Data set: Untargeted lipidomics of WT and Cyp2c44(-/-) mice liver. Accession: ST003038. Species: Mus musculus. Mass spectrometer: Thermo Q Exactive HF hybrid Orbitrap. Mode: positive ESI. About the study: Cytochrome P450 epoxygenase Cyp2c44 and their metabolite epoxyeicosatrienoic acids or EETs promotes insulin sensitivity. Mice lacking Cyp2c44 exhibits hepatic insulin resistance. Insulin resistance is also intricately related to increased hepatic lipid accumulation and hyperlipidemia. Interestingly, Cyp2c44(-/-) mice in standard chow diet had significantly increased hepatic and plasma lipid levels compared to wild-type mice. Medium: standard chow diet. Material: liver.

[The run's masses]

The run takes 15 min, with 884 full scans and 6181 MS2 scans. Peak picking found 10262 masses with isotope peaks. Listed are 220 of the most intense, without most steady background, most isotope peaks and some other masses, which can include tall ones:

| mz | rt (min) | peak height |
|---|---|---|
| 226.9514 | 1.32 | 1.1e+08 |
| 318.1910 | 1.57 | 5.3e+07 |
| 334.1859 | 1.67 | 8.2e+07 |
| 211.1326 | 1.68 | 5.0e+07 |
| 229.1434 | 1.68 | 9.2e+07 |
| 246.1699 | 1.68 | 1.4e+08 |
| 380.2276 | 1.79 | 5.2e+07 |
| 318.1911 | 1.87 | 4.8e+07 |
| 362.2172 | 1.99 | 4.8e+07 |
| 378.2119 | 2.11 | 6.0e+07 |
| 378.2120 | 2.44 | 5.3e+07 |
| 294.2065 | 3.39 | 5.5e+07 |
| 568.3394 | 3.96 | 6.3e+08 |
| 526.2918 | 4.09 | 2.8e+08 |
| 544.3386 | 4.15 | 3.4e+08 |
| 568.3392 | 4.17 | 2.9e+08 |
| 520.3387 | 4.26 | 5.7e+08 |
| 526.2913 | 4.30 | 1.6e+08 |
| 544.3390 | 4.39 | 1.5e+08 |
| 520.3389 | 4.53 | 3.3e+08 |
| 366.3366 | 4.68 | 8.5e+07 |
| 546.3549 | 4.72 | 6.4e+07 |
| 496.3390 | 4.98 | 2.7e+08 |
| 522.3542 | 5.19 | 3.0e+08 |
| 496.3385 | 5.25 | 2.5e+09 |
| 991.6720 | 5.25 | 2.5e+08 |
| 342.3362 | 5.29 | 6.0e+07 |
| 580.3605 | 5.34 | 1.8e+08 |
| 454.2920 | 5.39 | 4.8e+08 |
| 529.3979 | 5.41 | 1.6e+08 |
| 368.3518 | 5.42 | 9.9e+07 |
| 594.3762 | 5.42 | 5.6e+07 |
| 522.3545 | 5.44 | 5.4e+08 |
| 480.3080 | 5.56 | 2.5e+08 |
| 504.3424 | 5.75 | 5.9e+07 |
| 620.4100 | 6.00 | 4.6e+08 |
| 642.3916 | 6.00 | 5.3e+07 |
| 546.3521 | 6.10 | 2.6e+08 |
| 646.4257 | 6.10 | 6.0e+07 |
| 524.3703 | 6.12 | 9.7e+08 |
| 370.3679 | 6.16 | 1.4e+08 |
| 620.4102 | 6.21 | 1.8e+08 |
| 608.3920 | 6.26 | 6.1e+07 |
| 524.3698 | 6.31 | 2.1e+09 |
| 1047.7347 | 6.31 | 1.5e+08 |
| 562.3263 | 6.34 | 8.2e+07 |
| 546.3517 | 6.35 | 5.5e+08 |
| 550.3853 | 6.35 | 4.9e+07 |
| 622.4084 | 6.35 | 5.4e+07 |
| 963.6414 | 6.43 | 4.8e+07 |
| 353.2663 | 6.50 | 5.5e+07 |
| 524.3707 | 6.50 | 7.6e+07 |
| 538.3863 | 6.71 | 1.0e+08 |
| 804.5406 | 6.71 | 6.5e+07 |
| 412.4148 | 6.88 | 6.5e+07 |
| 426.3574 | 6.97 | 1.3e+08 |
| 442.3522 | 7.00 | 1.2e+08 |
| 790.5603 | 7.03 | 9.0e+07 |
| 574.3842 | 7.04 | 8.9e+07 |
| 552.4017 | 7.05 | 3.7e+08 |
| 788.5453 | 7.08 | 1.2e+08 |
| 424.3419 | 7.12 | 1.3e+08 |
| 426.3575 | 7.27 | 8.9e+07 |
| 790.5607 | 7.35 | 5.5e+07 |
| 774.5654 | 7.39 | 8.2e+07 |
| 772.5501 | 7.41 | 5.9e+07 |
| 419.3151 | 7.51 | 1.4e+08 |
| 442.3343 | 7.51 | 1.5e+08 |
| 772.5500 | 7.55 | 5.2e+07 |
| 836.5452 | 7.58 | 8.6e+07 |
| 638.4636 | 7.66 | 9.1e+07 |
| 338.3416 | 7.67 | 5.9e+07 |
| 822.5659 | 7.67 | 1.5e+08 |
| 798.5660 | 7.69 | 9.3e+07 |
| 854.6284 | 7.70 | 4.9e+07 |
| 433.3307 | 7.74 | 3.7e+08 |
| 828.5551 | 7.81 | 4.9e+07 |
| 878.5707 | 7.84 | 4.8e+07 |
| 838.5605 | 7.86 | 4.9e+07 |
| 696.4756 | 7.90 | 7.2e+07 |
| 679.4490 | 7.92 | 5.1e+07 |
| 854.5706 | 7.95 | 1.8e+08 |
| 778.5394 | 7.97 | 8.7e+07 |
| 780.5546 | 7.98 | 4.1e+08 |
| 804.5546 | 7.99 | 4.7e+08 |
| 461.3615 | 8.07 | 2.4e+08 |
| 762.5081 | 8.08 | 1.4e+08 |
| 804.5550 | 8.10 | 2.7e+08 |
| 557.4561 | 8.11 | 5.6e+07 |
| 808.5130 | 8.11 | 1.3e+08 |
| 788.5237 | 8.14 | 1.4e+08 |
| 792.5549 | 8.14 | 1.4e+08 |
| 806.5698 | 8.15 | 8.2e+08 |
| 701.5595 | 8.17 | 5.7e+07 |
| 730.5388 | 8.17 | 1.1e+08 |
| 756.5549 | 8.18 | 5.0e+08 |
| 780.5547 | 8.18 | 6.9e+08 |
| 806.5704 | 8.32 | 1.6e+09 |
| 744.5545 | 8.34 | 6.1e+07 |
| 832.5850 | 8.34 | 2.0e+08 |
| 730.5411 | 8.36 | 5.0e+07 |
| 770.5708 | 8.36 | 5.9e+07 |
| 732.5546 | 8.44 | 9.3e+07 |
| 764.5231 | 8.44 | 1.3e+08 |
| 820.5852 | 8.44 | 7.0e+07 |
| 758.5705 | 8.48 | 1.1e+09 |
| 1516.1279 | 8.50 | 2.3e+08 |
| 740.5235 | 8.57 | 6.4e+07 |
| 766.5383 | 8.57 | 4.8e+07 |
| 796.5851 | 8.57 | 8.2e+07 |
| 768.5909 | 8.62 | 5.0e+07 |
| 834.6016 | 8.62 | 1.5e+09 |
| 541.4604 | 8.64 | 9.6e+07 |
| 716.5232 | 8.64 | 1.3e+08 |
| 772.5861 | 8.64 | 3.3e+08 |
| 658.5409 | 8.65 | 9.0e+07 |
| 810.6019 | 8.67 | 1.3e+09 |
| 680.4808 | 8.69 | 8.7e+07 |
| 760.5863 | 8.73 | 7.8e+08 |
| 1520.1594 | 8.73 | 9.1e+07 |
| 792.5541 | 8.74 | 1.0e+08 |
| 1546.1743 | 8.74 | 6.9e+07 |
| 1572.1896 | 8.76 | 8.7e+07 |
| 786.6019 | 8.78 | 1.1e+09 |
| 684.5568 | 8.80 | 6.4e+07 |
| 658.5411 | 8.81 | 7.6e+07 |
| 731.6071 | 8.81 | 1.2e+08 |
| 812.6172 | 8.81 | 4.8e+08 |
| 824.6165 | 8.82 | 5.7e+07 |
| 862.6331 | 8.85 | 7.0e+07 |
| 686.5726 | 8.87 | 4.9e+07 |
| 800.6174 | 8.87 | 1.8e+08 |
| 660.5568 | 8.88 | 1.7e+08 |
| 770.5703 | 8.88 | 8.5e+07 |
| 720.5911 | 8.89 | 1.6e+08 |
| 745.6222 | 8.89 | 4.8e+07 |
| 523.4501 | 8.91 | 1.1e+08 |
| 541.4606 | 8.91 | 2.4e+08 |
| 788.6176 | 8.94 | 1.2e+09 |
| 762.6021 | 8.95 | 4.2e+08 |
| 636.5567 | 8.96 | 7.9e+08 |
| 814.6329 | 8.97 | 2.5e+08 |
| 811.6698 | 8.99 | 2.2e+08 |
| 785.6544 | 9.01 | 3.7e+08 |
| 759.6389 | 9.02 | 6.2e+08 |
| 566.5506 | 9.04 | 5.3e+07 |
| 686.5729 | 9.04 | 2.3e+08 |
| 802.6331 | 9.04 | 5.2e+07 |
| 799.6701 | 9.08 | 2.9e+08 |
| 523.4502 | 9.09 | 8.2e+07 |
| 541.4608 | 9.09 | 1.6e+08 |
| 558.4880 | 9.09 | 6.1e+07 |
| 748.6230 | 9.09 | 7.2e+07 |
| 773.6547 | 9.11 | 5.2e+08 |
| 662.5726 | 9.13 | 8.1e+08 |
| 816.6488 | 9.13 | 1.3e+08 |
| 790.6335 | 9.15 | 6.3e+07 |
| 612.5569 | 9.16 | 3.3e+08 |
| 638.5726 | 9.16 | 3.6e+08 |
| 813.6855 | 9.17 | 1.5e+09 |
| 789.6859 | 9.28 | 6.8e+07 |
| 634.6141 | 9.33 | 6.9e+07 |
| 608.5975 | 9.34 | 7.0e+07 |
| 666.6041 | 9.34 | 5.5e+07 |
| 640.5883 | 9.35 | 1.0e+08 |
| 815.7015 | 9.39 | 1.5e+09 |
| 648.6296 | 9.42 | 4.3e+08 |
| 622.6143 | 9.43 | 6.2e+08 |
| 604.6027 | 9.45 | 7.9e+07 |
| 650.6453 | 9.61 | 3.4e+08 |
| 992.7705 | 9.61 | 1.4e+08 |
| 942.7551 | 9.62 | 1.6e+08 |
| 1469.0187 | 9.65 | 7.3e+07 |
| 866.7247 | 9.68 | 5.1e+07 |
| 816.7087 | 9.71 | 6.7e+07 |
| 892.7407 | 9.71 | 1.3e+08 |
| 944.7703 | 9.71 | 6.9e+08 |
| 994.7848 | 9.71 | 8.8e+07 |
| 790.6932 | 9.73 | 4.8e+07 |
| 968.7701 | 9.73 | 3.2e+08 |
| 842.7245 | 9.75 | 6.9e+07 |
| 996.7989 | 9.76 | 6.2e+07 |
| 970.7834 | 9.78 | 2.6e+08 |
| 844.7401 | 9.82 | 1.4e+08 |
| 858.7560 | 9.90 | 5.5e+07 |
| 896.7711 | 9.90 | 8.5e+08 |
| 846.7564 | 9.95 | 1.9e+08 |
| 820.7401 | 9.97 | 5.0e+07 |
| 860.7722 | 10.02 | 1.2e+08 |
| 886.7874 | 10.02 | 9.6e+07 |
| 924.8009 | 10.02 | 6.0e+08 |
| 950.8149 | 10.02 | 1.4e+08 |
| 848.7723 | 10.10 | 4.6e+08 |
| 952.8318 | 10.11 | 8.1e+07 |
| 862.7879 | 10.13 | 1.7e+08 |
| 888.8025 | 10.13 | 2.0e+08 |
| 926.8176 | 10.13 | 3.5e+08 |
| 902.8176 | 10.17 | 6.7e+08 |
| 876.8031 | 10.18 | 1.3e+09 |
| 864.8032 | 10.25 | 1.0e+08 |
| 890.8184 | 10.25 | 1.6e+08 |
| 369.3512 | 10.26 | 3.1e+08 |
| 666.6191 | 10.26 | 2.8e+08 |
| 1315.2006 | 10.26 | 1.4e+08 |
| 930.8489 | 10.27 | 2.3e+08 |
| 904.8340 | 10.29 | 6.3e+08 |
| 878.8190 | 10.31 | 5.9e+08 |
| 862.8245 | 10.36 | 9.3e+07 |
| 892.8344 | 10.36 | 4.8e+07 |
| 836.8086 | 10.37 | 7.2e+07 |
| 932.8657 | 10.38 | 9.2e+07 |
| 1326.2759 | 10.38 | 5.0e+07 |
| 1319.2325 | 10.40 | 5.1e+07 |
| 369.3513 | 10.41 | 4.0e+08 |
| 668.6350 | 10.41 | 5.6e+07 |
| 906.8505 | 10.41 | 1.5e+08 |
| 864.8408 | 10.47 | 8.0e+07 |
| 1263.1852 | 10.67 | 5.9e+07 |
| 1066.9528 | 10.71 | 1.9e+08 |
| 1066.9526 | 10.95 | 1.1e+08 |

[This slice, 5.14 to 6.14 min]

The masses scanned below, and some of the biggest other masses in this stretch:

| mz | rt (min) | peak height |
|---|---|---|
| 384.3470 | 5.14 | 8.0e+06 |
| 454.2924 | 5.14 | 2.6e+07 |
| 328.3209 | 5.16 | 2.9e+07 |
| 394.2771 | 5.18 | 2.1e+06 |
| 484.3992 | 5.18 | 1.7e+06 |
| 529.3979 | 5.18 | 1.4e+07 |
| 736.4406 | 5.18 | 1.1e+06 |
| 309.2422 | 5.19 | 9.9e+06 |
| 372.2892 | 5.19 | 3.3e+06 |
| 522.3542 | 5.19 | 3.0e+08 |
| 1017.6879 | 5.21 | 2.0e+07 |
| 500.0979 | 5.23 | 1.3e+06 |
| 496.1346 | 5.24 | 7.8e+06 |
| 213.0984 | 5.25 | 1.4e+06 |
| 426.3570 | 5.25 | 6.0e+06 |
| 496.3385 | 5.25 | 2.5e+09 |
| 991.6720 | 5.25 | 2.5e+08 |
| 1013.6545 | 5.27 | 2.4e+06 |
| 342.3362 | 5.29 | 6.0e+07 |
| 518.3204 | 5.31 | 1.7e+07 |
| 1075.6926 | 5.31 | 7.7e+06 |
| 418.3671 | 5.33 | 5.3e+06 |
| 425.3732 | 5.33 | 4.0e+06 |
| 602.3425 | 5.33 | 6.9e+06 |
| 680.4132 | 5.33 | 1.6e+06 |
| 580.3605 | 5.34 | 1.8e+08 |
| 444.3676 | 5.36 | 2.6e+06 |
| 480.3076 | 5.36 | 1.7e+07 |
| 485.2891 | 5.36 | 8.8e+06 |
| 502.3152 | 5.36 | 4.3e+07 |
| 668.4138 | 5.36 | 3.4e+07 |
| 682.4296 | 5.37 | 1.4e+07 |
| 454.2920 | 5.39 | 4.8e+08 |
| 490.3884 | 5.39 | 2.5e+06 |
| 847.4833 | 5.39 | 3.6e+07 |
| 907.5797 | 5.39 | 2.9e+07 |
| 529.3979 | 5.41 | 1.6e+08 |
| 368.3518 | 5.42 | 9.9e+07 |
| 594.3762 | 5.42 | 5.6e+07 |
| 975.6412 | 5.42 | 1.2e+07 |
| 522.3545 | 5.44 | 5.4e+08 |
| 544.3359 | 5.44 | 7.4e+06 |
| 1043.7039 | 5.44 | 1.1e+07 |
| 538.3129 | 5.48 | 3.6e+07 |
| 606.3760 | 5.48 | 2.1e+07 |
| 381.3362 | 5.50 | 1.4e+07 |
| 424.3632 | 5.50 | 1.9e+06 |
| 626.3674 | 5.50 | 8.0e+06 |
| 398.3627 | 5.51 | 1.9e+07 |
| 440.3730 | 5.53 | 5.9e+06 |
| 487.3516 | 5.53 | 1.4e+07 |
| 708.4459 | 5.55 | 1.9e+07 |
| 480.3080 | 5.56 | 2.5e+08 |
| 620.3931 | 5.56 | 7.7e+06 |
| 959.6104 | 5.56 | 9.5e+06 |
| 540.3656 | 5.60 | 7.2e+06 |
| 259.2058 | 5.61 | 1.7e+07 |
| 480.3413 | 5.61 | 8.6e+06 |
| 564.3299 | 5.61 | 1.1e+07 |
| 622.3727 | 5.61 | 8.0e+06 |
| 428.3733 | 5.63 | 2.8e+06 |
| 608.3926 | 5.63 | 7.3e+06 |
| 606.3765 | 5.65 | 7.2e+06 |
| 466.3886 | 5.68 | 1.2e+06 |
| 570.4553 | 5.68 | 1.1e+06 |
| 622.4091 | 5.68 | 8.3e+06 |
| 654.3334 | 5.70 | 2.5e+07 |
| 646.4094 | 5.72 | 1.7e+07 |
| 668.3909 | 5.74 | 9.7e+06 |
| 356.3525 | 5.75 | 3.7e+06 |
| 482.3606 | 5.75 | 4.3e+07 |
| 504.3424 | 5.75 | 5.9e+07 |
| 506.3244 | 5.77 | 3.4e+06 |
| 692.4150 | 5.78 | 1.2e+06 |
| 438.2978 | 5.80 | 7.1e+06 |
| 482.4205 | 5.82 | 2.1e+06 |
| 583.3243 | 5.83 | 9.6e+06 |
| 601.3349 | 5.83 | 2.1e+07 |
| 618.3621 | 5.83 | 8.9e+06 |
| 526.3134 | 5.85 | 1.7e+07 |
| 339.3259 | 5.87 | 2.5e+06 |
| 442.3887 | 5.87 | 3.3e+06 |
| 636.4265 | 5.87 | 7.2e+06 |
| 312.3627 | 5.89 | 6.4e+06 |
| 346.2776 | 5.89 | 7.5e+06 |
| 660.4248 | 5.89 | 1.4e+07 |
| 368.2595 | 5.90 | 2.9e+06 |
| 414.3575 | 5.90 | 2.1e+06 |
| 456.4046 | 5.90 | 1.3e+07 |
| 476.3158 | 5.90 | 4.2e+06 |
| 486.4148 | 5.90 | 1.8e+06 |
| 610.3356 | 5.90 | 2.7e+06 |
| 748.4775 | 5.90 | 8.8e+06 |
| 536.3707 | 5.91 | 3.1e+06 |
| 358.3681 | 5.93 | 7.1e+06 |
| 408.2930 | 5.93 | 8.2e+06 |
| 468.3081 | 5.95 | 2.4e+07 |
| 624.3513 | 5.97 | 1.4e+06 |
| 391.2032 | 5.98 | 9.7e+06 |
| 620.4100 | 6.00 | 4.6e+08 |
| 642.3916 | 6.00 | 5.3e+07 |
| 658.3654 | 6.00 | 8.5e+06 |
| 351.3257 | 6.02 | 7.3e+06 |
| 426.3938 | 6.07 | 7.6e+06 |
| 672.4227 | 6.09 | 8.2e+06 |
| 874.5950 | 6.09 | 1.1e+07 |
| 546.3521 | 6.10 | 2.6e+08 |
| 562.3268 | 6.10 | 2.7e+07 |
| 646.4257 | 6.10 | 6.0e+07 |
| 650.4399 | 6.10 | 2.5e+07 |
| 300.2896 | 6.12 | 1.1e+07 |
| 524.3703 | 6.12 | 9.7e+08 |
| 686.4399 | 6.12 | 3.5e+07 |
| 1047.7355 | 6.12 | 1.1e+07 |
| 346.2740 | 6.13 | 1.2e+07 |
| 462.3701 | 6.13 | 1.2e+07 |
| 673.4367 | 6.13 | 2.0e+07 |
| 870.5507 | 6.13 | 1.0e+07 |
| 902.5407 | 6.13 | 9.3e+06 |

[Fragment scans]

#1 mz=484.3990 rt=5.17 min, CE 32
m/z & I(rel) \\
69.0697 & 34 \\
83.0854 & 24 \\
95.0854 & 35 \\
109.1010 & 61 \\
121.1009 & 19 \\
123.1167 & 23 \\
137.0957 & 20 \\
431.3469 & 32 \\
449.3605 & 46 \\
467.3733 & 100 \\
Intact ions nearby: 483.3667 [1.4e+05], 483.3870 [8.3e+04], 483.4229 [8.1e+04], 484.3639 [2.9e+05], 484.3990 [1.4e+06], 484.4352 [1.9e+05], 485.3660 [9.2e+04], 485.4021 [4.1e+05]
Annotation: C28H54NO5+; most likely C28H50O5 as [M+NH4]+. No structure assigned. (p = 0.98)

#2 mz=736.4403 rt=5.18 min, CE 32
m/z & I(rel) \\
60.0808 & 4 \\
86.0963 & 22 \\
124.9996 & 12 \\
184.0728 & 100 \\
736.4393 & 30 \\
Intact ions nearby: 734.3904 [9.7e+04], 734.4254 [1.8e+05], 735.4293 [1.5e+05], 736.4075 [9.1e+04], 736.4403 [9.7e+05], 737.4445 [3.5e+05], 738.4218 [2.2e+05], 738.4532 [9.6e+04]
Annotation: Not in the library, but it fragments like PC 28:3;O3 offset by +15.9949 = +O. Likely C36H66NO12P, observed as [M+H]+. Likely change: an extra oxygen (hydroxylated or oxidized form). The scaffold is a hypothesis.

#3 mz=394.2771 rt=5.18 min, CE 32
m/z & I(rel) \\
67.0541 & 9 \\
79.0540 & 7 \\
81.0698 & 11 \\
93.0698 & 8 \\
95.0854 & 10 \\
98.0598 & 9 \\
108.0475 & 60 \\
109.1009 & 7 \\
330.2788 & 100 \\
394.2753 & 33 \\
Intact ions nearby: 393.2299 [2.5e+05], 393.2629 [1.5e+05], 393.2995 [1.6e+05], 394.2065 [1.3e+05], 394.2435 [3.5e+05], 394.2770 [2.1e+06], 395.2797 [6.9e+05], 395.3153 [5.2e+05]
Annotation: [M+H]+ of C23H39NO2S; best candidate, uncertain: S-geranylgeranyl-cysteine, CC(C)=CCCC(C)=CCCC(C)=CCCC(C)=CCSCC(N)C(=O)O. (p = 0.53). Likely class: Prenol lipids. A better scan would help confirm this.
Possible structures for C23H39NO2S [M+H]+ (probability):
- S-geranylgeranyl-cysteine, CC(C)=CCCC(C)=CCCC(C)=CCCC(C)=CCSCC(N)C(=O)O (0.53)
- CC(C)=CCCC(C)=CCC(C=C(C)CCC=C(C)C)SCC(N)C(=O)O (0.05)
- CC(C)=CCCC(C)=CCCC(C)=CCCC(C)=CCNC(CS)C(=O)O (0.05)
- CC(C)=CCCC(C)=CCCC(C)=CCCC(C)=CCOC(=O)C(N)CS (0.03)
- not listed (0.34)

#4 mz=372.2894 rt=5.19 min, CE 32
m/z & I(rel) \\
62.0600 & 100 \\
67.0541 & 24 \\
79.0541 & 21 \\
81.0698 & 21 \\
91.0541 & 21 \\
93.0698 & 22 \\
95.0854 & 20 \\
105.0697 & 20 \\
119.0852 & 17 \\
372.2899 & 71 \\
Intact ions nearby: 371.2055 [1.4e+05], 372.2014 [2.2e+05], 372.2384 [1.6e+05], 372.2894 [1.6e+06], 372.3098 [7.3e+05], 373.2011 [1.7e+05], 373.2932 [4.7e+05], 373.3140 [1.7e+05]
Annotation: [M+H]+ of NAE 22:6, C24H37NO2 (rule-based lipid annotation).

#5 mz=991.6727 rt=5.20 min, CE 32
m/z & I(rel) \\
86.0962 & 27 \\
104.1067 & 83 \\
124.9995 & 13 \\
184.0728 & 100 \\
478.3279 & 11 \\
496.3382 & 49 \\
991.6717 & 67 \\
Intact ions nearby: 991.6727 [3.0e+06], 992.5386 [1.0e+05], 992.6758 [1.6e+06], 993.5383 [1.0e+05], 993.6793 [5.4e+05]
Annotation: Composition C48H101N2O14P2+; not identified further. (p = 0.98)

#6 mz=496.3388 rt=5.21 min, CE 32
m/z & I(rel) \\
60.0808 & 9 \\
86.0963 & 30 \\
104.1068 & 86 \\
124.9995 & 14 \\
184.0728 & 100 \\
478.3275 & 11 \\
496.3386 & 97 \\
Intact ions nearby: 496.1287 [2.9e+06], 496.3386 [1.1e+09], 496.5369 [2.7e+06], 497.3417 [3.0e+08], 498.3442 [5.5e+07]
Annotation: LPC 16:0, C24H50NO7P, [M+H]+; lysophosphatidylcholine by its class-specific fragments. The spectrum gives chain length, not branching or attachment site.

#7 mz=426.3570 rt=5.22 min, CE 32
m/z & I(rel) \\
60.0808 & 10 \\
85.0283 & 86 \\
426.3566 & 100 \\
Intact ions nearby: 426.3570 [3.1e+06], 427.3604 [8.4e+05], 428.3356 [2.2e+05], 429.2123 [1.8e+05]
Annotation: Composition C25H48NO4+; not identified further. (p = 1.00) Likely class: Fatty Acyls.

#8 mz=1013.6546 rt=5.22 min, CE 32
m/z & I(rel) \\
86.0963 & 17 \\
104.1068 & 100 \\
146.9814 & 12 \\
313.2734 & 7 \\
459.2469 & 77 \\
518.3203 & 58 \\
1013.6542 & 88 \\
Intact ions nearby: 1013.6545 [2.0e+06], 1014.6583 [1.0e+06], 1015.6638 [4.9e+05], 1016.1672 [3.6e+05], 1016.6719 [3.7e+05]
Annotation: Elutes with scan 6, and the two masses fit one molecule, C24H50NO7P, as [M+H]+ there and [2M+Na]+ here. So this ion is probably C48H100N2NaO14P2+.

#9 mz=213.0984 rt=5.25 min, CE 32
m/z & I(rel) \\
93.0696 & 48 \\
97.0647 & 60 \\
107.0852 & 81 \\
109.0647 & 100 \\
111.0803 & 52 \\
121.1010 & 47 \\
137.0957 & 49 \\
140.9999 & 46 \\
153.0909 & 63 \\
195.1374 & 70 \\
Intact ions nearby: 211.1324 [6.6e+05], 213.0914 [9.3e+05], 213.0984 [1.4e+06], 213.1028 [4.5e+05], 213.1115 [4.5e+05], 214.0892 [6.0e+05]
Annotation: Small ions: 107.0852 C8H11+, 93.0696 C7H9+. No confident formula. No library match. The spectrum may be mixed.

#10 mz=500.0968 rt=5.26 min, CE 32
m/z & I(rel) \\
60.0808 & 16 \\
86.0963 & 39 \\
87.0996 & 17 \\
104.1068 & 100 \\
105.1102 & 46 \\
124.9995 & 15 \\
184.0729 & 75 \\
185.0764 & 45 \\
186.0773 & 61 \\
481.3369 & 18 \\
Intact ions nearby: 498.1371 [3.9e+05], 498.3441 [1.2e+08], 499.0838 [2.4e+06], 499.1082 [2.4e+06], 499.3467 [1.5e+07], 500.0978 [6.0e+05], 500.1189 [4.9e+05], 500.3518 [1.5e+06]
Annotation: Small ions: 104.1068 C5H14NO+, 86.0963 C5H12N+, 60.0808 C3H10N+. Often a marker: 104.1068 (choline); isomers are possible. No confident formula. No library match. The spectrum may be mixed.

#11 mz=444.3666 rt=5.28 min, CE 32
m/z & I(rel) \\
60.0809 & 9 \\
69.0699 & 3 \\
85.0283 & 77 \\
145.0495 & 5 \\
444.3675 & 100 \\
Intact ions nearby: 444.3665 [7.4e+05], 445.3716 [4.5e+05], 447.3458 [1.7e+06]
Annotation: Level 3: CAR 18:0;O | C25H49NO5 | [M+H]+.

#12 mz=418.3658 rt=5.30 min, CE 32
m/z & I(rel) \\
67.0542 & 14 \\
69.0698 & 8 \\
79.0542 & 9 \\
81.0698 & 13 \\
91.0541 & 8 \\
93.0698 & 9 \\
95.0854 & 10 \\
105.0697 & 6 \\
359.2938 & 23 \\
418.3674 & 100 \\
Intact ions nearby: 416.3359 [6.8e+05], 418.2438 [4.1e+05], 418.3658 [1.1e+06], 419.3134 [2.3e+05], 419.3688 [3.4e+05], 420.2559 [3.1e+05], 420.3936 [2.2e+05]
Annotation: C27H48NO2+; most likely C27H48NO2 as [M]+. No structure assigned. (p = 0.89)

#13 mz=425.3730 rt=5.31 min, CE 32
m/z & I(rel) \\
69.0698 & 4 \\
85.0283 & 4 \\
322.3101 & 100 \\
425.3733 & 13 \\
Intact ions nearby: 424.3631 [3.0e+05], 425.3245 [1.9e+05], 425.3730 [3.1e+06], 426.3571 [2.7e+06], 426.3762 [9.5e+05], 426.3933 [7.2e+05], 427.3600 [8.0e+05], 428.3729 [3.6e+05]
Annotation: [M+H]+ of C25H48N2O3; a weak lead is CCCCCCCCC=CCCCCCCCC(=O)NCCC[N+](C)(C)CC(=O)[O-] or something close to it. (p = 0.61)

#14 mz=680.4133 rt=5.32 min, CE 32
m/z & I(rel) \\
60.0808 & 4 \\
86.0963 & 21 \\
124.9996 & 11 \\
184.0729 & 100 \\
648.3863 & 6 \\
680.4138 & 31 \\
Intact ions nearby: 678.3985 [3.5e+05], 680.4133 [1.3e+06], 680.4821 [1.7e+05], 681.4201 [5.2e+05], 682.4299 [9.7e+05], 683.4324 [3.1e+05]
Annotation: Ion formula probably C33H63NO11P+. (p = 0.58)

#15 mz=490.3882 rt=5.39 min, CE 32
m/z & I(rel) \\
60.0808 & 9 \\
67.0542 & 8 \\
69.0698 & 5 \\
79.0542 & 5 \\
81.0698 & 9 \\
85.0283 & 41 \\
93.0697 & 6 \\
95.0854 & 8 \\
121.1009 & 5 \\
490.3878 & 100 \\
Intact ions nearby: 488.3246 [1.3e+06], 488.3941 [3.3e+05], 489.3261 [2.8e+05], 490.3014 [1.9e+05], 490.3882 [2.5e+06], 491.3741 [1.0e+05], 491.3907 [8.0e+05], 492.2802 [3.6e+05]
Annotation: Fragments are those of a acylcarnitine. Mass fits CAR 23:4, C30H51NO4, as [M+H]+.

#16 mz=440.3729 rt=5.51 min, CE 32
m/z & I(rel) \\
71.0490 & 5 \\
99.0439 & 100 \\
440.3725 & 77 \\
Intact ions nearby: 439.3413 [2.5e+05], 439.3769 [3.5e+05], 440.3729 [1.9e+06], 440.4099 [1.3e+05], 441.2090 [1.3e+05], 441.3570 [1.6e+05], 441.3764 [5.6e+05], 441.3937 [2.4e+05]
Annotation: Composition C26H50NO4+; not identified further. (p = 0.99)

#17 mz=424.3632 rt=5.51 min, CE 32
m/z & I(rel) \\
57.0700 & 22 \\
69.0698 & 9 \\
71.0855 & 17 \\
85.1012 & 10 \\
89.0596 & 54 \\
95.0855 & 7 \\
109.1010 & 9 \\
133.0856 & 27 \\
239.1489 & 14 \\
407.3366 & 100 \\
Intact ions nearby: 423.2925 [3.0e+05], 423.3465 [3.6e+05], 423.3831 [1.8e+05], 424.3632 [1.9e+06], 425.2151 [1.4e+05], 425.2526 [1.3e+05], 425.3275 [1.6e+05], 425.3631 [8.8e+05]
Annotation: Neutral losses: NH3 to 407.3366. Likely Laureth-5, CCCCCCCCCCCCOCCOCCOCCOCCOCCO or a close isomer (C22H46O6, [M+NH4]+). (p = 0.73) Likely class: Organooxygen compounds.

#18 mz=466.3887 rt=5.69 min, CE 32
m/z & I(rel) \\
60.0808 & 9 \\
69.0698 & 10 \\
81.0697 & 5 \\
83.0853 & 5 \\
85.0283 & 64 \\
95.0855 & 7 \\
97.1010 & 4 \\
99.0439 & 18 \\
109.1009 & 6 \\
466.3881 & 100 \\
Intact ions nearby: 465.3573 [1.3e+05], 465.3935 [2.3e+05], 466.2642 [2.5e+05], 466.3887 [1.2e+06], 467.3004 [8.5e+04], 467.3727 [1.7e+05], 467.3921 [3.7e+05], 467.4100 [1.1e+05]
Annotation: [M+H]+ of CAR 21:2, C28H51NO4 (rule-based lipid annotation).

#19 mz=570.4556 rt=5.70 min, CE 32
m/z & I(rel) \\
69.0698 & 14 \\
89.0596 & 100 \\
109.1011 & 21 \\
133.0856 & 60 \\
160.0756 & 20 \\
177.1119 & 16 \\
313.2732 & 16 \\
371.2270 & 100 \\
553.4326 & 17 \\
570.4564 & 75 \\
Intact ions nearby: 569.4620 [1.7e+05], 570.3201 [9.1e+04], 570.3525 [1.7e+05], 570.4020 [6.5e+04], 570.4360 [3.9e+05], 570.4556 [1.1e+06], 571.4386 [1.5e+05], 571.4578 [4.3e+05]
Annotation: Ion formula probably C29H64NO9+. The call may need more than this one scan. (p = 0.67)

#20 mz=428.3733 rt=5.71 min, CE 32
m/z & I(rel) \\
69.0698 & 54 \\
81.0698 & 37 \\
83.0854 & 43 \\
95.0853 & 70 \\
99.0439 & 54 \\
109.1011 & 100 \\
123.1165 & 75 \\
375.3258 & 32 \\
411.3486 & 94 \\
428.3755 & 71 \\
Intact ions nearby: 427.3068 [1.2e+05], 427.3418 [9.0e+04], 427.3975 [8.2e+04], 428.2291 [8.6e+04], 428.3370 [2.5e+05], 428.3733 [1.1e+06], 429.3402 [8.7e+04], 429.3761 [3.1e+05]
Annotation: Composition C25H50NO4+; not identified further. (p = 0.98)

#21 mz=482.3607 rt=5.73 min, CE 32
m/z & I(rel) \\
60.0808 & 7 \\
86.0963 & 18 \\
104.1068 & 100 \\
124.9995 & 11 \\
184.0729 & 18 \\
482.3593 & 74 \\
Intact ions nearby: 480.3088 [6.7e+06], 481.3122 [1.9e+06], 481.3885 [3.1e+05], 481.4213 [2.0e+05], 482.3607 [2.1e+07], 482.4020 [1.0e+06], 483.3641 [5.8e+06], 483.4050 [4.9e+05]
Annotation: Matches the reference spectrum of LPC O-16:0: C24H52NO6P, ion [M+H]+.

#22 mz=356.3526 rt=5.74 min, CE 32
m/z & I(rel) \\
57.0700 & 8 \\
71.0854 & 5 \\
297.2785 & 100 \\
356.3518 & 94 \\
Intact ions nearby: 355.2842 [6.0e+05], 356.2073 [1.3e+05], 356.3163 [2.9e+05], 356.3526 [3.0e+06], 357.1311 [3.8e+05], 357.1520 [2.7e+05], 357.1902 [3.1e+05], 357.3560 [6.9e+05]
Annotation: C22H46NO2+; most likely C22H46NO2 as [M]+. No structure assigned. (p = 0.88).
Possible structures for C22H46NO2 [M]+ (probability):
- 2-heptadecanoyloxyethyl(trimethyl)azanium, CCCCCCCCCCCCCCCCC(=O)OCC[N+](C)(C)C (0.44)
- not listed (0.56)

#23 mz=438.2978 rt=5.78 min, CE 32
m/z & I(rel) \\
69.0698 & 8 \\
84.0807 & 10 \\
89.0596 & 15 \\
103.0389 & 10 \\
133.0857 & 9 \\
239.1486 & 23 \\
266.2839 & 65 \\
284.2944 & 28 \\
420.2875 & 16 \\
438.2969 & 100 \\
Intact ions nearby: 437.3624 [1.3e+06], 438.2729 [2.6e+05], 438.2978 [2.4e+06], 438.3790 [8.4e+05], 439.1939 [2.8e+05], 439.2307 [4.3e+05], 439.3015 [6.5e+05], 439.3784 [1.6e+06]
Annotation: Tentative: LPE O-16:1 (C21H44NO6P, [M+H]+).

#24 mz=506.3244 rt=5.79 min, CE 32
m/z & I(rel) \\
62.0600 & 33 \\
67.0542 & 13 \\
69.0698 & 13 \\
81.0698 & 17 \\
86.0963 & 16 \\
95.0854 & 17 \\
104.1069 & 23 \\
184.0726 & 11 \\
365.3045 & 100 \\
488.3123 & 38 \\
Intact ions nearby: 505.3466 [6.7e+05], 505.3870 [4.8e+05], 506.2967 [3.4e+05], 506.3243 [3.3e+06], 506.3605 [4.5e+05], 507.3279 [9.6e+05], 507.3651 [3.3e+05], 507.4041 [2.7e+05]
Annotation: Formula only (level 4): ion C25H49NO7P+; adduct uncertain.

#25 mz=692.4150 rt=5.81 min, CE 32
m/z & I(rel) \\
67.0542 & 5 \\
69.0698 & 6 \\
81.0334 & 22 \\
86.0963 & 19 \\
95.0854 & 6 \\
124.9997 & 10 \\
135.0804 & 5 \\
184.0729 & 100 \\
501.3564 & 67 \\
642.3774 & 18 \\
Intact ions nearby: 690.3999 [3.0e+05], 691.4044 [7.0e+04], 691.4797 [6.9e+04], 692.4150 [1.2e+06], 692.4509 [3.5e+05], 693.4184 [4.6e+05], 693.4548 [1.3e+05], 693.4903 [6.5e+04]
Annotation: Small ions: 95.0854 C7H11+, 86.0963 C5H12N+, 69.0698 C5H9+, 67.0542 C5H7+. Ranked ion formulas (unconfirmed): C34H63NO11P+ 0.28. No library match. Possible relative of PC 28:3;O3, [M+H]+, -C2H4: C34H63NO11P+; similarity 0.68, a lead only.

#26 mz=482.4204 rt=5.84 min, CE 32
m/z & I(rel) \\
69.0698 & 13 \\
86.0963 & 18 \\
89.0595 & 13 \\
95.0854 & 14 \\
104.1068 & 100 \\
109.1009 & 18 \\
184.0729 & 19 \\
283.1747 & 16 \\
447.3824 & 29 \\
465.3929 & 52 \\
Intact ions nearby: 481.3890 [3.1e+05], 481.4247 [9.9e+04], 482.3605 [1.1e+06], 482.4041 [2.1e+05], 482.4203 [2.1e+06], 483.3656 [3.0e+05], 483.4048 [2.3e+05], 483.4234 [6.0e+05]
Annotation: Composition C29H56NO4+; not identified further. (p = 0.95)

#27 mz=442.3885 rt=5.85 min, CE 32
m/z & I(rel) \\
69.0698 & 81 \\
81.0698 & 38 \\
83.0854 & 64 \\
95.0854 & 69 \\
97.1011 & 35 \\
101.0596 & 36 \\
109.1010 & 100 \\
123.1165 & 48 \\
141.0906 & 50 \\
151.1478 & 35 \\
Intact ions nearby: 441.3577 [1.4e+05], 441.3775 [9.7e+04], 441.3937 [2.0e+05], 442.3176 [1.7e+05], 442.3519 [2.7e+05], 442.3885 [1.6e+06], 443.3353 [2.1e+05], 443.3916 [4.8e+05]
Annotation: Composition C26H52NO4+; not identified further. (p = 0.99)

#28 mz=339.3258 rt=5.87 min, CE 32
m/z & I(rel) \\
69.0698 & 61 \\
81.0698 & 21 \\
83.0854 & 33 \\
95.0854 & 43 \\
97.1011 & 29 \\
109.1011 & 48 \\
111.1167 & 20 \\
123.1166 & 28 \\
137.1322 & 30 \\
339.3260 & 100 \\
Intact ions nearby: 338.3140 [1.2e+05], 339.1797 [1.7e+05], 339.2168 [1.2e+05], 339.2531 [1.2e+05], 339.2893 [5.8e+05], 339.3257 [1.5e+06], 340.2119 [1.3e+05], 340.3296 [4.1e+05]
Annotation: Composition C22H43O2+; not identified further. (p = 1.00) Likely class: Fatty Acyls.

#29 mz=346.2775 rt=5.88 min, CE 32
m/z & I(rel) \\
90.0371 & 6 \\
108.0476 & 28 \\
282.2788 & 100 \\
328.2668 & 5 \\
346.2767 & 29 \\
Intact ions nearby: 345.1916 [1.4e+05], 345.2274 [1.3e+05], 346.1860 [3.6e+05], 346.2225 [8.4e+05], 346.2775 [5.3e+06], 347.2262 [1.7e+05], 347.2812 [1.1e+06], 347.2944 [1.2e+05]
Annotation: Ion formula probably C19H40NO2S+. (p = 0.68)

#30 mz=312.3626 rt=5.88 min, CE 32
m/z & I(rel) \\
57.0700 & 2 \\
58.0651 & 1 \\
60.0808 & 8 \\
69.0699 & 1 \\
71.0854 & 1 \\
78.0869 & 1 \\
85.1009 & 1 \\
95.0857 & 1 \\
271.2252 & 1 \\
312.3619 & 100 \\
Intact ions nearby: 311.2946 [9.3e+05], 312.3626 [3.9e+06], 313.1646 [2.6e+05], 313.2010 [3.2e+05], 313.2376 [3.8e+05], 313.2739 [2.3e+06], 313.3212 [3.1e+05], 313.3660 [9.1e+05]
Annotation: Composition C21H46N+; not identified further. (p = 0.99).
Possible structures for C21H46N [M]+ (probability):
- trimethyl(octadecyl)azanium, CCCCCCCCCCCCCCCCCC[N+](C)(C)C (0.33)
- not listed (0.67)

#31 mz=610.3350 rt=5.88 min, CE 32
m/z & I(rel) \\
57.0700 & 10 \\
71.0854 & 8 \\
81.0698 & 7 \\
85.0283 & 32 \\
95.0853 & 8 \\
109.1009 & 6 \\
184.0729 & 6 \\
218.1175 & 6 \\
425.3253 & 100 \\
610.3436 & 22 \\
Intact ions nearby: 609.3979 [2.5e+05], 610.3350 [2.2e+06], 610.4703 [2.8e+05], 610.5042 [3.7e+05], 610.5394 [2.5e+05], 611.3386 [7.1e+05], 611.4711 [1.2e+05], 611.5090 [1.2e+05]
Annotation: Composition C28H53NO11P+; not identified further. (p = 0.98)

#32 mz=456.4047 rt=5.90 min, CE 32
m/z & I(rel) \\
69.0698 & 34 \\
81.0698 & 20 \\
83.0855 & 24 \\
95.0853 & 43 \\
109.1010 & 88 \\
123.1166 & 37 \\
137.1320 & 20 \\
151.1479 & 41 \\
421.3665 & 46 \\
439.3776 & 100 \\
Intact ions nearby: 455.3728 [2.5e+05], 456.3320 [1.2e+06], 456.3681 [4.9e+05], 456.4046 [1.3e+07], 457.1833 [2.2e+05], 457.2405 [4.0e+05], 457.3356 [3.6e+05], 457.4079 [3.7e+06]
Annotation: Composition C27H54NO4+; not identified further. (p = 0.99)

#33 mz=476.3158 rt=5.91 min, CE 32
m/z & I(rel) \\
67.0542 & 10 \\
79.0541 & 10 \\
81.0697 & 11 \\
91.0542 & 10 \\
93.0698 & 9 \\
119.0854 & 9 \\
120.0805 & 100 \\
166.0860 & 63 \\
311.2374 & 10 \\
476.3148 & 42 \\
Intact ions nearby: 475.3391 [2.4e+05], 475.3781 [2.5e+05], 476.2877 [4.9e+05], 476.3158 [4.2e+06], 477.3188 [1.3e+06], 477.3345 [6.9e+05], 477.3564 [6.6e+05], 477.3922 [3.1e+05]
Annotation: Tentative: FA 22:6 amide of phenylalanine (C31H41NO3, [M+H]+).

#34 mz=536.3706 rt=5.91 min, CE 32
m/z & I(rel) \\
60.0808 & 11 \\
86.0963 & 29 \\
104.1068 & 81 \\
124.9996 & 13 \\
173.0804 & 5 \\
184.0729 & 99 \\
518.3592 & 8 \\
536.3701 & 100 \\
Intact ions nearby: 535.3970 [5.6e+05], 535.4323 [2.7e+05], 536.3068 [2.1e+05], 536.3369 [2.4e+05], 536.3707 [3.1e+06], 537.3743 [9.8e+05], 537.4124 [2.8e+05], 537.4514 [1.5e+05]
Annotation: LPC 19:1, C27H54NO7P, [M+H]+; lysophosphatidylcholine by its class-specific fragments.

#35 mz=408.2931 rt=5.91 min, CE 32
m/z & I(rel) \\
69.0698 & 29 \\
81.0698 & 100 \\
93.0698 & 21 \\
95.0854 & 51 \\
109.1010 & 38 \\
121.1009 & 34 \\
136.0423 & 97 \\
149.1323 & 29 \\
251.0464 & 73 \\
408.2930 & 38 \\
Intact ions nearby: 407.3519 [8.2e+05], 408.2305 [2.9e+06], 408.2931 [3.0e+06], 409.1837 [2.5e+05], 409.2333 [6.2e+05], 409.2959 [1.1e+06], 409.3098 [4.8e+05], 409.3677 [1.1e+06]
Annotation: C24H42NO2S+; most likely C24H41NO2S as [M+H]+. No structure assigned. (p = 0.96). Likely class: Prenol lipids.
Possible structures for C24H41NO2S [M+H]+ (probability):
- COC(=O)C(N)CSCC=C(C)CCC=C(C)CCC=C(C)CCC=C(C)C (0.37)
- COC(=O)C(CS)NCC=C(C)CCC=C(C)CCC=C(C)CCC=C(C)C (0.04)
- COC(=O)C(N)CSC(C=C(C)CCC=C(C)C)CC=C(C)CCC=C(C)C (0.03)
- not listed (0.56)

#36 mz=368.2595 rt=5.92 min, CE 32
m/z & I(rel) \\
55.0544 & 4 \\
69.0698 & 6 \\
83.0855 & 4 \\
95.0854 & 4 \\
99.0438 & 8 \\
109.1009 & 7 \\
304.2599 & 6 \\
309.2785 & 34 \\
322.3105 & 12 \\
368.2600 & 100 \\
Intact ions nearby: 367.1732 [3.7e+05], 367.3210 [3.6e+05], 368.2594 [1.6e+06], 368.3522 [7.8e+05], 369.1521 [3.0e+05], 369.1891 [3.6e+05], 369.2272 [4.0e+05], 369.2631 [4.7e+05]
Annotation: Small ions: 109.1009 C8H13+, 95.0854 C7H11+, 83.0855 C6H11+, 69.0698 C5H9+, 55.0544 C4H7+. No confident formula. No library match.

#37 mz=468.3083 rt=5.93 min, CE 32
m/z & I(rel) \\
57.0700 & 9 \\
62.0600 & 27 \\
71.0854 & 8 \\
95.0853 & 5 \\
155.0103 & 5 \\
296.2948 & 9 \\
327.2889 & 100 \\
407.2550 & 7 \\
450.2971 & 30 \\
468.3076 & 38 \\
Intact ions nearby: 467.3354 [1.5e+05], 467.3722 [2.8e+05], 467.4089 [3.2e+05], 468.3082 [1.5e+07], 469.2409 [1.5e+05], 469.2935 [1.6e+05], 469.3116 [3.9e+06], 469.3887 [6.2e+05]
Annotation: [M+H]+ of LPE 17:0, C22H46NO7P (rule-based lipid annotation).

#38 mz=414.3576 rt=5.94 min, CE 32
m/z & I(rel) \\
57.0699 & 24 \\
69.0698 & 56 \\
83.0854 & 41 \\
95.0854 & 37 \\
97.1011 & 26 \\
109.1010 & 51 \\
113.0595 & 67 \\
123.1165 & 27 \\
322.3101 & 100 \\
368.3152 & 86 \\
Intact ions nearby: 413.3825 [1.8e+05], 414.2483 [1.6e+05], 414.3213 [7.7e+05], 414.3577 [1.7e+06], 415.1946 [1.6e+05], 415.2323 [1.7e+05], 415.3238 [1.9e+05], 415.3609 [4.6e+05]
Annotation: Composition C24H48NO4+; not identified further. (p = 0.97)

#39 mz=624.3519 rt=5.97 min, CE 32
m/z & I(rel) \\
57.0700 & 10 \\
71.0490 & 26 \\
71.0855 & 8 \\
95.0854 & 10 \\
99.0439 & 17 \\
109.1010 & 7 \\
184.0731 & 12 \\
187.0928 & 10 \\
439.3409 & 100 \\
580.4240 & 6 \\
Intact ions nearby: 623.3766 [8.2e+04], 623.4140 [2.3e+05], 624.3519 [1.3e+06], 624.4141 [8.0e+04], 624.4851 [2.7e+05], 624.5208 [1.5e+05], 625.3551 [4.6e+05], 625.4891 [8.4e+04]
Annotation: A weak lead: PS 23:1;O, C29H54NO11P, [M+H]+. (p = 0.71)

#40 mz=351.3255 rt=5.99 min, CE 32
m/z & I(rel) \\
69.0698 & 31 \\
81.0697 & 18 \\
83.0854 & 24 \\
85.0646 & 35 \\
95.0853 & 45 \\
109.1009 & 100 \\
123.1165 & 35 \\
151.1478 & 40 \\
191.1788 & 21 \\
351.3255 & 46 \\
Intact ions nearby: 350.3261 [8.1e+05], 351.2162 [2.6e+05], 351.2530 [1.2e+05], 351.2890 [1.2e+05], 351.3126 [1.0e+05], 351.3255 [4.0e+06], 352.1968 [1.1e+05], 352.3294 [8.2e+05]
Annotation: Ion formula probably C23H43O2+. (p = 0.79)

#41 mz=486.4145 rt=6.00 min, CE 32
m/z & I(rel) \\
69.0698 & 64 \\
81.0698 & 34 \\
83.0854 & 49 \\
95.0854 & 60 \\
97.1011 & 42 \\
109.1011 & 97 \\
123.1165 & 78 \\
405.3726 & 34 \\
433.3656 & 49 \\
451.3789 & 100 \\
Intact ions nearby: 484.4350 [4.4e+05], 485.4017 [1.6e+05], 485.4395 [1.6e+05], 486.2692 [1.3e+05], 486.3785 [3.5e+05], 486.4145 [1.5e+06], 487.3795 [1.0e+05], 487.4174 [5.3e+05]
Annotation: C28H56NO5+; most likely C28H52O5 as [M+NH4]+. No structure assigned. (p = 0.97)

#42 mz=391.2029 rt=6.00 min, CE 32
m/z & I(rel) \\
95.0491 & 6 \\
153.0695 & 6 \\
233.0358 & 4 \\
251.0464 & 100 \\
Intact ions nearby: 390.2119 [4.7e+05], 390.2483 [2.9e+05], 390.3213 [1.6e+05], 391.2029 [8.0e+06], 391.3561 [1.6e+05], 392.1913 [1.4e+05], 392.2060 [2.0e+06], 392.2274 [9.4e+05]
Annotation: [M+H]+ of Isodecyl diphenyl phosphate (C22H31O4P); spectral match. c1cccc(OP(=O)(OCCCCCCCC(C)C)Oc2ccccc2)c1

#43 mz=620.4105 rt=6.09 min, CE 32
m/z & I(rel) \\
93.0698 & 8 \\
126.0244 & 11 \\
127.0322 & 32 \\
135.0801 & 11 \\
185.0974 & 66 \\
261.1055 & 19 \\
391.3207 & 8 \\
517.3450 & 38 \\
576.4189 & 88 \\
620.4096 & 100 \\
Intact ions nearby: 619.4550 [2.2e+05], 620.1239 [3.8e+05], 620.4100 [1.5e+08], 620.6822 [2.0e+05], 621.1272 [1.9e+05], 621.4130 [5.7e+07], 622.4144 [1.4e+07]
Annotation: Neutral losses: CO2 to 576.4189. Small ions: 93.0698 C7H9+. No confident formula. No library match.

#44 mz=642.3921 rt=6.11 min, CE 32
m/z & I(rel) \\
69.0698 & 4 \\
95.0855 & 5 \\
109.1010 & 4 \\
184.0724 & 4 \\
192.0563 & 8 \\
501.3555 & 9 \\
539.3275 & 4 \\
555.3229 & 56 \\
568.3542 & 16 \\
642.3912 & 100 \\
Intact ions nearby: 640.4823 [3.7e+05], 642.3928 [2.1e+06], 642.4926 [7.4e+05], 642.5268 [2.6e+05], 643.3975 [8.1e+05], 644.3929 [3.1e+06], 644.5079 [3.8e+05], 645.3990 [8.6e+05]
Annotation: Small ions: 109.1010 C8H13+, 95.0855 C7H11+, 69.0698 C5H9+. No confident formula. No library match.

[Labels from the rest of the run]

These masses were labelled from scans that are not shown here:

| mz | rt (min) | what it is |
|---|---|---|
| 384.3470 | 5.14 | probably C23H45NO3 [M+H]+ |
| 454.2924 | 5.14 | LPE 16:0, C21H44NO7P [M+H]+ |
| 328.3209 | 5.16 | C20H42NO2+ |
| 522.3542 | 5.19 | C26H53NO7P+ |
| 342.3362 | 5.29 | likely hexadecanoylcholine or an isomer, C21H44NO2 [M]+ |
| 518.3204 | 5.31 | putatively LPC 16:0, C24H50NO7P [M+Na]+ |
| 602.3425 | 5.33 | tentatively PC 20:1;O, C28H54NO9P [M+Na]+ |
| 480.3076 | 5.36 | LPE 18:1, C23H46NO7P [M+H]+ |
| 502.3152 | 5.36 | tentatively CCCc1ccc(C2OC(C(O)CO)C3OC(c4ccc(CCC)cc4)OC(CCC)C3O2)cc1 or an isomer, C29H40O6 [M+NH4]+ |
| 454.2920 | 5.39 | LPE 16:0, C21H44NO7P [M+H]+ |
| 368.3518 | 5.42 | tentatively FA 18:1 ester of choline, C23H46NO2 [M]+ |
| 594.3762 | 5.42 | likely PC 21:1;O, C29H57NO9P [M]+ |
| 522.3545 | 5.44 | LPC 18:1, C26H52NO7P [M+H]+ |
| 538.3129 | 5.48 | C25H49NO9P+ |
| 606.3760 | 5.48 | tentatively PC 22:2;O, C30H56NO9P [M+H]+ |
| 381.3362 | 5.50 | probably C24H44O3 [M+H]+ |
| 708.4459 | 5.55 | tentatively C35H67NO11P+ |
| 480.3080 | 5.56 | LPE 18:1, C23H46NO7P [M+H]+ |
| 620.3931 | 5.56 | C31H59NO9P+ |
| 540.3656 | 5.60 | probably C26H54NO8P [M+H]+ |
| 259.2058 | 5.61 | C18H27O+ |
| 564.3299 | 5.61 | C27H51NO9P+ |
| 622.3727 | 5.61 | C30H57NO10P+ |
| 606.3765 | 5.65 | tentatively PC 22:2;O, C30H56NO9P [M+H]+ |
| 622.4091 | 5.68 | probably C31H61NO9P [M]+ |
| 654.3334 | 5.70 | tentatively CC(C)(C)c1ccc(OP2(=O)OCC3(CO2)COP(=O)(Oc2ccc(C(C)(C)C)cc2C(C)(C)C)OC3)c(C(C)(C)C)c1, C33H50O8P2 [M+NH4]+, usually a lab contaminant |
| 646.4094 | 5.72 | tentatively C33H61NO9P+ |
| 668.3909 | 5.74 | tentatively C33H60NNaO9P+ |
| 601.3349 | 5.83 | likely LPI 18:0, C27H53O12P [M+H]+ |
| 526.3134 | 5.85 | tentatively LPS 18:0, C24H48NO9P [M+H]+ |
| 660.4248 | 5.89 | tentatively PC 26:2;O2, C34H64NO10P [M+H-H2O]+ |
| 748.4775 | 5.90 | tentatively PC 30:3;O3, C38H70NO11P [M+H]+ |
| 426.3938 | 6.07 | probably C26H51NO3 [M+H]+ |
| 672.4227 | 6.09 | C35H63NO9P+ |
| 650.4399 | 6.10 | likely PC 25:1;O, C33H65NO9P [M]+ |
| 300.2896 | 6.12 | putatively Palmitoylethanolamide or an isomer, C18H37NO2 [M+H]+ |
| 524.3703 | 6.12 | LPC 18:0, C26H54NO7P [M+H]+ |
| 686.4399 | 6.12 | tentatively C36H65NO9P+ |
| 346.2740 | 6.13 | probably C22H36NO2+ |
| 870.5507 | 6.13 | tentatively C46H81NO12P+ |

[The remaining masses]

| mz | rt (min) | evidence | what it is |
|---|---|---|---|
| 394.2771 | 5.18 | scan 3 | tentatively S-geranylgeranyl-cysteine, C23H39NO2S [M+H]+ |
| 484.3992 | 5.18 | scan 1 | probably C28H50O5 [M+NH4]+ |
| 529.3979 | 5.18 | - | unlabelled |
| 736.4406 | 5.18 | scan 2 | probably C36H66NO12P [M+H]+ |
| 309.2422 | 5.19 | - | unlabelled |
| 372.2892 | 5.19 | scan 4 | NAE 22:6, C24H37NO2 [M+H]+ |
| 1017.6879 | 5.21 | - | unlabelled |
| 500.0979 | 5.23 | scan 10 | unlabelled |
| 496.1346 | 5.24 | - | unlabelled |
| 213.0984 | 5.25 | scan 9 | unlabelled |
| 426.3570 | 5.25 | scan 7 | C25H48NO4+ |
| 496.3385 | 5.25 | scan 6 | LPC 16:0, C24H50NO7P [M+H]+ |
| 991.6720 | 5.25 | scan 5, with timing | probably [2M+H]+ of the molecule that gives 496.3385 (LPC 16:0) |
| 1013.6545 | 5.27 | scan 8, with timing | probably [2M+Na]+ of the molecule that gives 496.3385 (LPC 16:0) |
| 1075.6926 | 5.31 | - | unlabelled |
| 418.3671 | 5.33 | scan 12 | probably C27H48NO2 [M]+ |
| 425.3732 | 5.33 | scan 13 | tentatively CCCCCCCCC=CCCCCCCCC(=O)NCCC[N+](C)(C)CC(=O)[O-] or an isomer, C25H48N2O3 [M+H]+, usually a lab contaminant |
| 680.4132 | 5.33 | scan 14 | tentatively C33H63NO11P+ |
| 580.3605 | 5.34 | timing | probably [M+H]+ of the molecule that gives 602.3425 (tentatively PC 20:1;O) |
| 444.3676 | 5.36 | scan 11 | CAR 18:0;O, C25H49NO5 [M+H]+ |
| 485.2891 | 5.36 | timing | probably [M+H]+ of the molecule that gives 502.3152 (C29H40O6) |
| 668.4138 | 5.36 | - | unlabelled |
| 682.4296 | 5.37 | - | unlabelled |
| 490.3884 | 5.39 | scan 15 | CAR 23:4, C30H51NO4 [M+H]+ |
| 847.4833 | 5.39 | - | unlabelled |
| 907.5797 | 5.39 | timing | probably [2M+H]+ of the molecule that gives 454.2920 (LPE 16:0) |
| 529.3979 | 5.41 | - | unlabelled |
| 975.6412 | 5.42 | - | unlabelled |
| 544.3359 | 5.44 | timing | probably [M+Na]+ of the molecule that gives 522.3545 (LPC 18:1) |
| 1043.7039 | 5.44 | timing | probably [2M+H]+ of the molecule that gives 522.3545 (LPC 18:1) |
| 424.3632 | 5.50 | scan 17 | likely Laureth-5 or an isomer, C22H46O6 [M+NH4]+, usually a lab contaminant |
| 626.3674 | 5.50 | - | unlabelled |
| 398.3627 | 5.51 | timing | probably [M+NH4]+ of the molecule that gives 381.3362 (C24H44O3) |
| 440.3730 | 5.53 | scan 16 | C26H50NO4+ |
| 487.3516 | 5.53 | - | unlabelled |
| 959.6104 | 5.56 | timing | probably [2M+H]+ of the molecule that gives 480.3080 (LPE 18:1) |
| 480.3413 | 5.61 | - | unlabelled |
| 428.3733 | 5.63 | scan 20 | C25H50NO4+ |
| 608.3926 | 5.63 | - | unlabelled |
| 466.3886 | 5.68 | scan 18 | CAR 21:2, C28H51NO4 [M+H]+ |
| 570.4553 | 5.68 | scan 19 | tentatively C29H64NO9+ |
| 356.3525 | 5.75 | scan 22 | probably C22H46NO2 [M]+ |
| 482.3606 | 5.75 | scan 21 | putatively LPC O-16:0, C24H52NO6P [M+H]+ |
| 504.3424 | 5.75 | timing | probably [M+Na]+ of the molecule that gives 482.3606 (putatively LPC O-16:0) |
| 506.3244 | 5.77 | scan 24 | C25H49NO7P+ |
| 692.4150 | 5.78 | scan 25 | unlabelled |
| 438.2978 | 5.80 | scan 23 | tentatively LPE O-16:1 or an isomer, C21H44NO6P [M+H]+ |
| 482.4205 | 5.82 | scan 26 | C29H56NO4+ |
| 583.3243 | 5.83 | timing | probably [M+H-H2O]+ of the molecule that gives 601.3349 (likely LPI 18:0) |
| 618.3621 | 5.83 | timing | probably [M+NH4]+ of the molecule that gives 601.3349 (likely LPI 18:0) |
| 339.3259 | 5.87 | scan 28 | C22H43O2+ |
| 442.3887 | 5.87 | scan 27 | C26H52NO4+ |
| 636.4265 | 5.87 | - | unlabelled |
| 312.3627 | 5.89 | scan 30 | C21H46N+ |
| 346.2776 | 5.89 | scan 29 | tentatively C19H40NO2S+ |
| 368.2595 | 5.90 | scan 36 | unlabelled |
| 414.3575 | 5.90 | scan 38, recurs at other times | C24H48NO4+ (perhaps background, or a peak's tail) |
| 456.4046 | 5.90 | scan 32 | C27H54NO4+ |
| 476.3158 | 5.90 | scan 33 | tentatively FA 22:6 amide of phenylalanine or an isomer, C31H41NO3 [M+H]+ |
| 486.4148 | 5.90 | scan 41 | probably C28H52O5 [M+NH4]+ |
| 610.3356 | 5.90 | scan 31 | C28H53NO11P+ |
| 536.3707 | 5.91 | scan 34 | LPC 19:1, C27H54NO7P [M+H]+ |
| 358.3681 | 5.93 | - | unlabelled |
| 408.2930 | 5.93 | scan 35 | probably C24H41NO2S [M+H]+ |
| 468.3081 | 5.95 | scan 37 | LPE 17:0, C22H46NO7P [M+H]+ |
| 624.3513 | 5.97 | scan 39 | tentatively PS 23:1;O, C29H54NO11P [M+H]+ |
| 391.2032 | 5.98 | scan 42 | putatively Isodecyl diphenyl phosphate, C22H31O4P [M+H]+, usually a lab contaminant |
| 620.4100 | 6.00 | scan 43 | unlabelled |
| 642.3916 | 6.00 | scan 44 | unlabelled |
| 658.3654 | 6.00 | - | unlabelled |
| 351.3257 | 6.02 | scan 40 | tentatively C23H43O2+ |
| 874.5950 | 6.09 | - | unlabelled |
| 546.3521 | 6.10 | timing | probably [M+Na]+ of the molecule that gives 524.3703 (LPC 18:0) |
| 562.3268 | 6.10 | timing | probably [M+K]+ of the molecule that gives 524.3703 (LPC 18:0) |
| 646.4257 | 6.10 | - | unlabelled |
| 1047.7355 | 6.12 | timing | probably [2M+H]+ of the molecule that gives 524.3703 (LPC 18:0) |
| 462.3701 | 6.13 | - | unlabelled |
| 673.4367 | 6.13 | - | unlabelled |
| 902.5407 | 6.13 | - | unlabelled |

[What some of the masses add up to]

- At 5.25 min, 3 masses probably come from one molecule, LPC 16:0 (C24H50NO7P): 496.3385 [M+H]+, 991.6720 [2M+H]+ and 1013.6545 [2M+Na]+.
- At 5.33 min, 2 masses probably come from one molecule, tentatively PC 20:1;O (C28H54NO9P): 602.3425 [M+Na]+ and 580.3605 [M+H]+.
- At 5.36 min, 2 masses probably come from one molecule, tentatively CCCc1ccc(C2OC(C(O)CO)C3OC(c4ccc(CCC)cc4)OC(CCC)C3O2)cc1 or an isomer (C29H40O6): 502.3152 [M+NH4]+ and 485.2891 [M+H]+.
- At 5.39 min, 2 masses probably come from one molecule, LPE 16:0 (C21H44NO7P): 454.2920 [M+H]+ and 907.5797 [2M+H]+.
- At 5.44 min, 3 masses probably come from one molecule, LPC 18:1 (C26H52NO7P): 522.3545 [M+H]+, 544.3359 [M+Na]+ and 1043.7039 [2M+H]+.
- At 5.50 min, 2 masses probably come from one molecule, C24H44O3: 381.3362 [M+H]+ and 398.3627 [M+NH4]+.
- At 5.56 min, 2 masses probably come from one molecule, LPE 18:1 (C23H46NO7P): 480.3080 [M+H]+ and 959.6104 [2M+H]+.
- At 5.75 min, 2 masses probably come from one molecule, putatively LPC O-16:0 (C24H52NO6P): 482.3606 [M+H]+ and 504.3424 [M+Na]+.
- At 5.83 min, 3 masses probably come from one molecule, likely LPI 18:0 (C27H53O12P): 601.3349 [M+H]+, 618.3621 [M+NH4]+ and 583.3243 [M+H-H2O]+.
- At 6.12 min, 4 masses probably come from one molecule, LPC 18:0 (C26H54NO7P): 524.3703 [M+H]+, 546.3521 [M+Na]+, 562.3268 [M+K]+ and 1047.7355 [2M+H]+.